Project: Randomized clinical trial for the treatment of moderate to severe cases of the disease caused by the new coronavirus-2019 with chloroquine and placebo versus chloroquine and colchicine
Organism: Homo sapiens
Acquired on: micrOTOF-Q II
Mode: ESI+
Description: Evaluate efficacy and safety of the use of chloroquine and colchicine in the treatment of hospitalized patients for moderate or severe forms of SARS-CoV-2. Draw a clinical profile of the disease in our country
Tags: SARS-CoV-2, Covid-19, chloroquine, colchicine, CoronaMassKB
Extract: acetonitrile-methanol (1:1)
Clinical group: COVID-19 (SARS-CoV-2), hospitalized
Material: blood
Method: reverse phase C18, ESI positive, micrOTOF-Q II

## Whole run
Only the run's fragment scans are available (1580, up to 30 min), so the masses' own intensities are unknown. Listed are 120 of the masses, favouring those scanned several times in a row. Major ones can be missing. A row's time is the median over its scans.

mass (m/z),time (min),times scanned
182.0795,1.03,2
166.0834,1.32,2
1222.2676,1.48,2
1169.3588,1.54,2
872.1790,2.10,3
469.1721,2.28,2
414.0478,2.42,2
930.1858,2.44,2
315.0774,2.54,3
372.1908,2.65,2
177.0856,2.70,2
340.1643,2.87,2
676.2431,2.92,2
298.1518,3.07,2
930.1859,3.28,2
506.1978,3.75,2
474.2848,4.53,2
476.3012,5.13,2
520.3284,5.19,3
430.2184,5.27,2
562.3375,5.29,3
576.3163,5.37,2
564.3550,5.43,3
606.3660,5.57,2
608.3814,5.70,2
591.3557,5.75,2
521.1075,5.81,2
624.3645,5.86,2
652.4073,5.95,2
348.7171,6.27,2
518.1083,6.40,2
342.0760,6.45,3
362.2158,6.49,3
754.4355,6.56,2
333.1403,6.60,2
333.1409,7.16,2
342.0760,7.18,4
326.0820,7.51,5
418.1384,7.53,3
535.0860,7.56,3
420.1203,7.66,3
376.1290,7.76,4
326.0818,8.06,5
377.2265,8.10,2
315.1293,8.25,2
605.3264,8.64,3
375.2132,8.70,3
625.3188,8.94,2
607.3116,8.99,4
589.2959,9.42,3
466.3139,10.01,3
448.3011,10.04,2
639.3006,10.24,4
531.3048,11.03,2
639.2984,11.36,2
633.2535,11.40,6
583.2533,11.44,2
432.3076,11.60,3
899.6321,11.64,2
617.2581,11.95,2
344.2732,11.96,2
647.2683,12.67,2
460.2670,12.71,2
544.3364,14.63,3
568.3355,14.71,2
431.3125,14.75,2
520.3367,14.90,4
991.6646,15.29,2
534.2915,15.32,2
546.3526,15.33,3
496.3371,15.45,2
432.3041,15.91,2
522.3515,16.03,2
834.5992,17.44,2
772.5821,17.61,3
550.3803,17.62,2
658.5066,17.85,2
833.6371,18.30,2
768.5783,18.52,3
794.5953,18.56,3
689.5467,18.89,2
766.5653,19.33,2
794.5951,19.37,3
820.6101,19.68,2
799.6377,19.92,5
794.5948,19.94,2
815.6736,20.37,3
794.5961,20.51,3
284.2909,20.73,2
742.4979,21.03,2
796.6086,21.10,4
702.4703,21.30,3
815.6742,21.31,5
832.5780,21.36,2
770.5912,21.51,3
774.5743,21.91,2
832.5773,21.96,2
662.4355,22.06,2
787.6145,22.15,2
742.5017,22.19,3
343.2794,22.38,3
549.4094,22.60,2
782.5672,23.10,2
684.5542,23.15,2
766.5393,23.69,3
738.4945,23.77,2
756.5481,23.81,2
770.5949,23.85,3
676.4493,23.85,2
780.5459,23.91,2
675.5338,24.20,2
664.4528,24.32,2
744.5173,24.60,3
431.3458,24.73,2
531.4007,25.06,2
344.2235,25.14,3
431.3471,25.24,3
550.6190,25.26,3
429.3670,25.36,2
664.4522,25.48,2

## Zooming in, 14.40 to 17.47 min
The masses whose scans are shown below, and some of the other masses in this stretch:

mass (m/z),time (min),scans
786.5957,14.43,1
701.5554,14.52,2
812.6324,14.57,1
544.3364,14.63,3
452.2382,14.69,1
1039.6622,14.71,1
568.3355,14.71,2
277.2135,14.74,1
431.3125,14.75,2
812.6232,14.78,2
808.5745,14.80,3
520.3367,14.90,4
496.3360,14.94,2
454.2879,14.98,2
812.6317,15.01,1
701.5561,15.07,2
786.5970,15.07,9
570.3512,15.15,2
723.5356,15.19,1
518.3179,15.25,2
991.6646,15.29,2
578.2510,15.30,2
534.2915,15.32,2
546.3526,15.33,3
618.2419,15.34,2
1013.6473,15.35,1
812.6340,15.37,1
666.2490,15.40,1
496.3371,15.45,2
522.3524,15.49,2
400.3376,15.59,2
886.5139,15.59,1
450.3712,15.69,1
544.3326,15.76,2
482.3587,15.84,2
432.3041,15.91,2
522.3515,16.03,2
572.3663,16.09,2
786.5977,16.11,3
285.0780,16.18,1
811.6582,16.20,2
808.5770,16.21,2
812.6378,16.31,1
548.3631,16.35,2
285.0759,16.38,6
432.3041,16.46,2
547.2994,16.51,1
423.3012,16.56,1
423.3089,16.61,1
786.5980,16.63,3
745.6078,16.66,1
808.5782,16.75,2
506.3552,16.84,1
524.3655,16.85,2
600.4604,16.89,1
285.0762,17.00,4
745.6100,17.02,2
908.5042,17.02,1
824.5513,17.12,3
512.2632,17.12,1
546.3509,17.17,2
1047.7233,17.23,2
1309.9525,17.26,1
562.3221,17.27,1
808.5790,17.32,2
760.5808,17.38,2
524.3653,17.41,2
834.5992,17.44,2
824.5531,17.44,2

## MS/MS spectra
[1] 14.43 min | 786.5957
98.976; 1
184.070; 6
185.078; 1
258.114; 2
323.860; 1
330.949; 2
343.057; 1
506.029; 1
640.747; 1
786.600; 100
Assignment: Ion formula probably C44H85NO8P+.

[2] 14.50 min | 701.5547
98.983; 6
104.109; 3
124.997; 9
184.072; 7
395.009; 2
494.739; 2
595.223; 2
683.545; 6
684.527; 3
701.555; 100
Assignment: sphingomyelin; SM 34:2;O2; C39H77N2O6P; [M+H]+.
Fragment ions:
  m/z 98.983 H4O4P+
  m/z 124.997 C4HN2O3+
  m/z 184.072 C5H15NO4P+
  m/z 683.545 C39H76N2O5P+ (loss of H2O)
  m/z 684.527 C39H75NO6P+ (loss of NH3)
  m/z 701.555 C39H78N2O6P+ precursor

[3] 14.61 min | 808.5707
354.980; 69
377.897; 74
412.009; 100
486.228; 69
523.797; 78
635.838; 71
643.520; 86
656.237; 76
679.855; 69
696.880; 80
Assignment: Ion formula probably C44H84NNaO8P+. This ion alone may not settle the call. Some main peaks are unassigned, so the spectrum may be mixed.

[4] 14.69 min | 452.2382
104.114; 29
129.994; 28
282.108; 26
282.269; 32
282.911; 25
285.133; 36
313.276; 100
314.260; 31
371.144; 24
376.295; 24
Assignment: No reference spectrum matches. Formula: undetermined.

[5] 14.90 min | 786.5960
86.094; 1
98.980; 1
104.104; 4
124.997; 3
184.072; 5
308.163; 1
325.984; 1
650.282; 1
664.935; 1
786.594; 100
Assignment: Fragments are those of a phosphatidylcholine. Mass fits PC 36:2, C44H84NO8P, as [M+H]+.
Fragment ions:
  m/z 184.072 C5H15NO4P+
  m/z 786.594 C44H85NO8P+ precursor

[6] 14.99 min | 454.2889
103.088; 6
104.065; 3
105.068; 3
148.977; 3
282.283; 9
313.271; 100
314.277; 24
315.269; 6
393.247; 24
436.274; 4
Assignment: Level 3: LPE 16:0 | C21H44NO7P | [M+H]+. The spectrum gives chain length, not branching or attachment site.
Fragment ions:
  m/z 313.271 C19H37O3+

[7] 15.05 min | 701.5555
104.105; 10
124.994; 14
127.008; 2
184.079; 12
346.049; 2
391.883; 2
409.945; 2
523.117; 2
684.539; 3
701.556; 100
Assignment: Ion formula probably C39H78N2O6P+.

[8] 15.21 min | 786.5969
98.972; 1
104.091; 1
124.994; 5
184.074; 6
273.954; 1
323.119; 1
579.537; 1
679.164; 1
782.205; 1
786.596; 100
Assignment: PC 36:2, C44H84NO8P, [M+H]+; phosphatidylcholine by its class-specific fragments.
Fragment ions:
  m/z 579.537 C37H71O4+
  m/z 786.596 C44H85NO8P+ precursor

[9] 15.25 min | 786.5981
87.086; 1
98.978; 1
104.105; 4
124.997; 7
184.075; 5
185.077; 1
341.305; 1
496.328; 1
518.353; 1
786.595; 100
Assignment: Level 3: PC 36:2 | C44H84NO8P | [M+H]+. Sum composition; the individual chains are not resolved.
Fragment ions:
  m/z 104.105 C5H14NO+
  m/z 184.075 C12H10NO+
  m/z 341.305 C21H41O3+
  m/z 786.595 C44H85NO8P+ precursor

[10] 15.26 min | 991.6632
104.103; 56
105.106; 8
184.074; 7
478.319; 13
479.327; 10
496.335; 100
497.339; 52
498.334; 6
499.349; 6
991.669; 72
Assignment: A weak lead: LPC 16:0, C24H50NO7P, [2M+H]+. This ion alone may not settle the call.

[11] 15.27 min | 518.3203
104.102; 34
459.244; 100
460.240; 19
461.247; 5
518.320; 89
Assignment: Elutes with scan 10, and together they fit one molecule, C24H50NO7P, as [2M+H]+ there and [M+Na]+ here. Probably LPC 16:0, C24H50NO7P, as [M+Na]+.
Fragment ions:
  m/z 459.244 C21H41NaO7P+ (loss of C3H9N)
  m/z 460.240 C20H40NNaO7P+ (loss of C4H10)
  m/z 518.320 C24H50NNaO7P+ precursor

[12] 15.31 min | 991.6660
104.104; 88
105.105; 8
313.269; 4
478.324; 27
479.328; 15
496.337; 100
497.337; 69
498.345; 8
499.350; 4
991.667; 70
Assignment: Appears at about the same time as scan 11, and the two masses fit one molecule, C24H50NO7P, as [M+Na]+ there and [2M+H]+ here. That would make the ion C48H101N2O14P2+.

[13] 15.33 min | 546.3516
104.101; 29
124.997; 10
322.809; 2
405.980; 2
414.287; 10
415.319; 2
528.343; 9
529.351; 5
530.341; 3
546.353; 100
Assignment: Ion formula probably C26H54NNaO7P+. A better scan would help confirm this.

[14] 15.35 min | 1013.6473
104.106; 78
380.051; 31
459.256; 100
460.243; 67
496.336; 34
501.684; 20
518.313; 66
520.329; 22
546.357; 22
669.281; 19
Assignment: Appears at about the same time as scan 10, and the two masses fit one molecule, C24H50NO7P, as [2M+H]+ there and [2M+Na]+ here. That would make the ion C48H100N2NaO14P2+.
Fragment ions:
  m/z 104.106 C5H14NO+

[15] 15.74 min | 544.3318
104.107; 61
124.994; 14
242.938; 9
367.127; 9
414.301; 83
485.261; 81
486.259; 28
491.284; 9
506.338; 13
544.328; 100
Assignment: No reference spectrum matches. Formula: undetermined. Precursor loses C3H9N to 485.261. Small ions: 104.107 C5H14NO+. Often a marker: 104.107 (choline); isomers are possible.

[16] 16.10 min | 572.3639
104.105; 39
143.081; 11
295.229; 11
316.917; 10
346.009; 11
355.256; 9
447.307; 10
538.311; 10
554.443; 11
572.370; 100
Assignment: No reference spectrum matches. Formula: undetermined. Small ions: 104.105 C5H14NO+. Often a marker: 104.105 (choline); isomers are possible.

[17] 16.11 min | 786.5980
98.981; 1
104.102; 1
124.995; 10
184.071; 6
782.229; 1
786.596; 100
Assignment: PC 36:2, C44H84NO8P, [M+H]+; phosphatidylcholine by its class-specific fragments. Only the total of carbons and double bonds is known.
Fragment ions:
  m/z 184.071 C5H15NO4P+
  m/z 786.596 C44H85NO8P+ precursor

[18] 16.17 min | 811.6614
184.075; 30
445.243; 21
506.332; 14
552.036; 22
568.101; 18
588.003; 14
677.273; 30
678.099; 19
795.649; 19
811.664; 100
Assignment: Lipid: SM 42:3;O2 (C47H91N2O6P, [M+H]+).
Fragment ions:
  m/z 184.075 C12H10NO+
  m/z 811.664 C47H92N2O6P+ precursor

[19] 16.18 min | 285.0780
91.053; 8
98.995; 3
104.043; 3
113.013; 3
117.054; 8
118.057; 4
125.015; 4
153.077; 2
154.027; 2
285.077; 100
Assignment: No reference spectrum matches. Formula: undetermined. Small ions: 117.054 C5H9O3+.

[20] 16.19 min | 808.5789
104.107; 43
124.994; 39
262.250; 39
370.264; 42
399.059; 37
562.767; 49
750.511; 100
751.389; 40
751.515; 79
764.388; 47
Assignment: The ion is C44H84NNaO8P+. This ion alone may not settle the call.

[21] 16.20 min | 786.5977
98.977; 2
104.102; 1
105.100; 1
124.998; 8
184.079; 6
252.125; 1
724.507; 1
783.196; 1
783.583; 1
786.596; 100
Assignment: The ion is C44H85NO8P+.

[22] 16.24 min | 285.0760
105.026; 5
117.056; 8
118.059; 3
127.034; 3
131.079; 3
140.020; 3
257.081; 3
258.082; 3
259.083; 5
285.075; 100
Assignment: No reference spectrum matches. Formula: undetermined. Precursor loses CO to 257.081.

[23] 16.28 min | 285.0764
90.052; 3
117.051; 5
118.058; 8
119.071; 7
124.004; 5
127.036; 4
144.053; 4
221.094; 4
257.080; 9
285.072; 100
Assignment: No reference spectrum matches. Formula: undetermined. Precursor loses CO to 257.080.

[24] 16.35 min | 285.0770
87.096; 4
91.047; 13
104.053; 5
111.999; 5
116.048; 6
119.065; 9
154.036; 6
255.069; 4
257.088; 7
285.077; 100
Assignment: Ion formula probably C16H14ClN2O+.

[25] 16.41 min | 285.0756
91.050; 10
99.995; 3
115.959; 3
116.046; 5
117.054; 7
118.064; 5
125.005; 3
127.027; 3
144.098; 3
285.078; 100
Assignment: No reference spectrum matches. Formula: undetermined. Small ions: 117.054 C5H9O3+.

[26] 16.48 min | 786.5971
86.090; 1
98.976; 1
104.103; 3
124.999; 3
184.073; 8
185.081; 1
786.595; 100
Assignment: phosphatidylcholine; PC 36:2; C44H84NO8P; [M+H]+. Only the total of carbons and double bonds is known.
Fragment ions:
  m/z 124.999 C2H6O4P+
  m/z 185.081 C9H13O4+
  m/z 786.595 C44H85NO8P+ precursor

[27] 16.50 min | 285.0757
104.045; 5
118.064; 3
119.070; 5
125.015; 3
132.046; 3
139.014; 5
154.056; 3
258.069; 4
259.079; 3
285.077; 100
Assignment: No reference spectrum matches. Formula: undetermined. Small ions: 119.070 C5H11O3+.

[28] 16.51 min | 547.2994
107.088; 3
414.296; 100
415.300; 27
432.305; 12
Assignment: C26H47N2O8S+; most likely C26H43NO8S as [M+NH4]+. No structure assigned.
Chance of each structure for C26H43NO8S [M+NH4]+:
  CC(CCC(=O)NCC(=O)O)C1CCC2C3C(O)CC4CC(OS(=O)(=O)O)CCC4(C)C3CCC12C (6%)
  glycochenodeoxycholic acid 7-sulfate, CC(CCC(=O)NCC(=O)O)C1CCC2C3C(OS(=O)(=O)O)CC4CC(O)CCC4(C)C3CCC12C (5%)
  glycodeoxycholic acid 3-sulfate, CC(CCC(=O)NCC(=O)O)C1CCC2C3CCC4CC(OS(=O)(=O)O)CCC4(C)C3CC(O)C12C (4%)
  other (85%)

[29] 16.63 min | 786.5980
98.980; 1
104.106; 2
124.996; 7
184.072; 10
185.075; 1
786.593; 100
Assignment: PC 36:2, C44H84NO8P, [M+H]+; phosphatidylcholine by its class-specific fragments. Sum composition; the individual chains are not resolved.
Fragment ions:
  m/z 104.106 C5H14NO+
  m/z 184.072 C5H15NO4P+
  m/z 786.593 C44H85NO8P+ precursor

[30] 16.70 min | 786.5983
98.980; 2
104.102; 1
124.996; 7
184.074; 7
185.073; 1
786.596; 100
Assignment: [M+H]+ of PC 36:2, C44H84NO8P (rule-based lipid annotation). Only the total of carbons and double bonds is known.

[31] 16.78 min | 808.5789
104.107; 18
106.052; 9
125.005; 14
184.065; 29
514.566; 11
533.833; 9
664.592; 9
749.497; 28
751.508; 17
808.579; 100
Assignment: A weak lead: PC 36:2, C44H84NO8P, [M+Na]+.

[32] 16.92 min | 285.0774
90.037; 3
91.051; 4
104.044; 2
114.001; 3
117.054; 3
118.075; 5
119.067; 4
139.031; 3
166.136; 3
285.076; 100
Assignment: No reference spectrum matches. Formula: undetermined. Small ions: 117.054 C5H9O3+.

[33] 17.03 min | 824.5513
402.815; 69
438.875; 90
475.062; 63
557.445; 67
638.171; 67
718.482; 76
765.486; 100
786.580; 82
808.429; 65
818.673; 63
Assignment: Ion formula probably C44H84KNO8P+. This ion alone may not settle the call. Some main peaks are unassigned, so the spectrum may be mixed.

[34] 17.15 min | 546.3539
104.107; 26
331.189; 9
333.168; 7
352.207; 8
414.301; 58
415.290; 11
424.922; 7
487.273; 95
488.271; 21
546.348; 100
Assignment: A weak lead: LPC 18:0, C26H54NO7P, [M+Na]+. A better scan would help confirm this.
Fragment ions:
  m/z 104.107 C5H14NO+
  m/z 331.189 C13H32O7P+
  m/z 487.273 C23H45NaO7P+ (loss of C3H9N)
  m/z 488.271 C22H44NNaO7P+ (loss of C4H10)
  m/z 546.348 C26H54NNaO7P+ precursor

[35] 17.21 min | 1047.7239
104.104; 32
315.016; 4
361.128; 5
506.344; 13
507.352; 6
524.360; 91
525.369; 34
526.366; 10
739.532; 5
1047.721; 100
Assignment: Appears at about the same time as scan 34, and the two masses fit one molecule, C26H54NO7P, as [M+Na]+ there and [2M+H]+ here. The ion is then C52H109N2O14P2+.

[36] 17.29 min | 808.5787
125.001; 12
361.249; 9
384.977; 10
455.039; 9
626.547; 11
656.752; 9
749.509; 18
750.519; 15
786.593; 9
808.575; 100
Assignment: Ion formula probably C46H83NO8P+. A better scan would help confirm this.

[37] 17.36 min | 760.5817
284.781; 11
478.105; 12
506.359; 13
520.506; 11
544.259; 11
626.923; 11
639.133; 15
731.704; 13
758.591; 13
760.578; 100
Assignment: Ion formula probably C42H83NO8P+.

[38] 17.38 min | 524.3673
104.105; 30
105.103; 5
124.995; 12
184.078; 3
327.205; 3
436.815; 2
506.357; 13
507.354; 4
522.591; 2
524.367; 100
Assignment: The ion is C26H55NO7P+.
Fragment ions:
  m/z 104.105 C5H14NO+
  m/z 506.357 C26H53NO6P+ (loss of H2O)
  m/z 524.367 C26H55NO7P+ precursor

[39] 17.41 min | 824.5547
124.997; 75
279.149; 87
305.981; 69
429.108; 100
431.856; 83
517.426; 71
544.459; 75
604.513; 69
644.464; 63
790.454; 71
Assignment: Ion formula probably C44H84KNO8P+. This ion alone may not settle the call.

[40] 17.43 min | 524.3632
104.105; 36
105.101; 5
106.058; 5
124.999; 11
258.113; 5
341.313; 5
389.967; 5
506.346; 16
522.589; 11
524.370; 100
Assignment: The ion is C26H55NO7P+. A better scan would help confirm this.

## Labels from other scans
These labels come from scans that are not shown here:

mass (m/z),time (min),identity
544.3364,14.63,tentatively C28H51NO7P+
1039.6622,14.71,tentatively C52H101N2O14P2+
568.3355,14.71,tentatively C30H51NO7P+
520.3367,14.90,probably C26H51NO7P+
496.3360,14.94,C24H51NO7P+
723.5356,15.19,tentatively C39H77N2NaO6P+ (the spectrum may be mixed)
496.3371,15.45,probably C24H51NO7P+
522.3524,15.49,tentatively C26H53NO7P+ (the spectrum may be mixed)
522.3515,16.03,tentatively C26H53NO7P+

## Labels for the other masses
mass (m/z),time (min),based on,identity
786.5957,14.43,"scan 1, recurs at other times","tentatively C44H85NO8P+ (perhaps background, or a peak's tail)"
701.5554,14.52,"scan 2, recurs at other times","SM 34:2;O2, C39H77N2O6P [M+H]+ (perhaps background, or a peak's tail)"
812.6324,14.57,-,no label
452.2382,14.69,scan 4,no label
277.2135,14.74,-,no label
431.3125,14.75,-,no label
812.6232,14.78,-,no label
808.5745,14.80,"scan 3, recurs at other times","tentatively C44H84NNaO8P+ (the spectrum may be mixed) (perhaps background, or a peak's tail)"
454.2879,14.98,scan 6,"LPE 16:0, C21H44NO7P [M+H]+"
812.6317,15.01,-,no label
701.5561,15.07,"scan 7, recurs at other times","tentatively C39H78N2O6P+ (perhaps background, or a peak's tail)"
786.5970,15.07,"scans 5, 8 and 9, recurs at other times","PC 36:2, C44H84NO8P [M+H]+ (perhaps background, or a peak's tail)"
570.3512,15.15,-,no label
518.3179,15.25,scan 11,"likely LPC 16:0, C24H50NO7P [M+Na]+"
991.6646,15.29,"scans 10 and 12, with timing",probably [2M+H]+ of the molecule that gives 518.3179 (likely LPC 16:0)
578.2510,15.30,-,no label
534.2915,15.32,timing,probably [M+K]+ of the molecule that gives 518.3179 (likely LPC 16:0)
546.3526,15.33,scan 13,tentatively C26H54NNaO7P+
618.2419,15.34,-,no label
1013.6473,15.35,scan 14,probably C48H100N2NaO14P2+
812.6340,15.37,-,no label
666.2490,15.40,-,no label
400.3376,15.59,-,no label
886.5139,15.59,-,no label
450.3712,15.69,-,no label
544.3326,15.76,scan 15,no label
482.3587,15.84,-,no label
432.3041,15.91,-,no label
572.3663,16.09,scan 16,no label
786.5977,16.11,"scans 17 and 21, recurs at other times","PC 36:2, C44H84NO8P [M+H]+ (perhaps background, or a peak's tail)"
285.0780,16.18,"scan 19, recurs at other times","no label (perhaps background, or a peak's tail)"
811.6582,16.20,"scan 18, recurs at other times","SM 42:3;O2, C47H91N2O6P [M+H]+ (perhaps background, or a peak's tail)"
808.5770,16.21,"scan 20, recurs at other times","probably C44H84NNaO8P+ (perhaps background, or a peak's tail)"
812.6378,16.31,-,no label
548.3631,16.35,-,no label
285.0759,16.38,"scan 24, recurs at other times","tentatively C16H14ClN2O+ (perhaps background, or a peak's tail)"
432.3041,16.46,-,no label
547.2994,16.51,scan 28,probably C26H43NO8S [M+NH4]+
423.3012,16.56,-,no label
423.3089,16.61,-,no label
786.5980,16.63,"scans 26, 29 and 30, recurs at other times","PC 36:2, C44H84NO8P [M+H]+ (perhaps background, or a peak's tail)"
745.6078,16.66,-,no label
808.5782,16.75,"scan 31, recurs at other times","tentatively PC 36:2, C44H84NO8P [M+Na]+ (perhaps background, or a peak's tail)"
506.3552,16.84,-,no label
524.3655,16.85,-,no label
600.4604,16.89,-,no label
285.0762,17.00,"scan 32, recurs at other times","no label (perhaps background, or a peak's tail)"
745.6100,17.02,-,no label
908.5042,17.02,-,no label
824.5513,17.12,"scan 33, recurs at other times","tentatively C44H84KNO8P+ (the spectrum may be mixed) (perhaps background, or a peak's tail)"
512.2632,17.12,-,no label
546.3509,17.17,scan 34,"tentatively LPC 18:0, C26H54NO7P [M+Na]+"
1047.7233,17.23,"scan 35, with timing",probably [2M+H]+ of the molecule that gives 546.3509 (tentatively LPC 18:0)
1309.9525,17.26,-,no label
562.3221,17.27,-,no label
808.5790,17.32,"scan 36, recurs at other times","tentatively C46H83NO8P+ (perhaps background, or a peak's tail)"
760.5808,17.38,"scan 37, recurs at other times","tentatively C42H83NO8P+ (perhaps background, or a peak's tail)"
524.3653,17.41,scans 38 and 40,C26H55NO7P+
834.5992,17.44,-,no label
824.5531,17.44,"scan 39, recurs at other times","tentatively C44H84KNO8P+ (perhaps background, or a peak's tail)"

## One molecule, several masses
- At 15.25 min, 3 masses probably come from one molecule, likely LPC 16:0 (C24H50NO7P): 518.3179 [M+Na]+, 534.2915 [M+K]+ and 991.6646 [2M+H]+.
- At 17.17 min, 2 masses probably come from one molecule, tentatively LPC 18:0 (C26H54NO7P): 546.3509 [M+Na]+ and 1047.7233 [2M+H]+.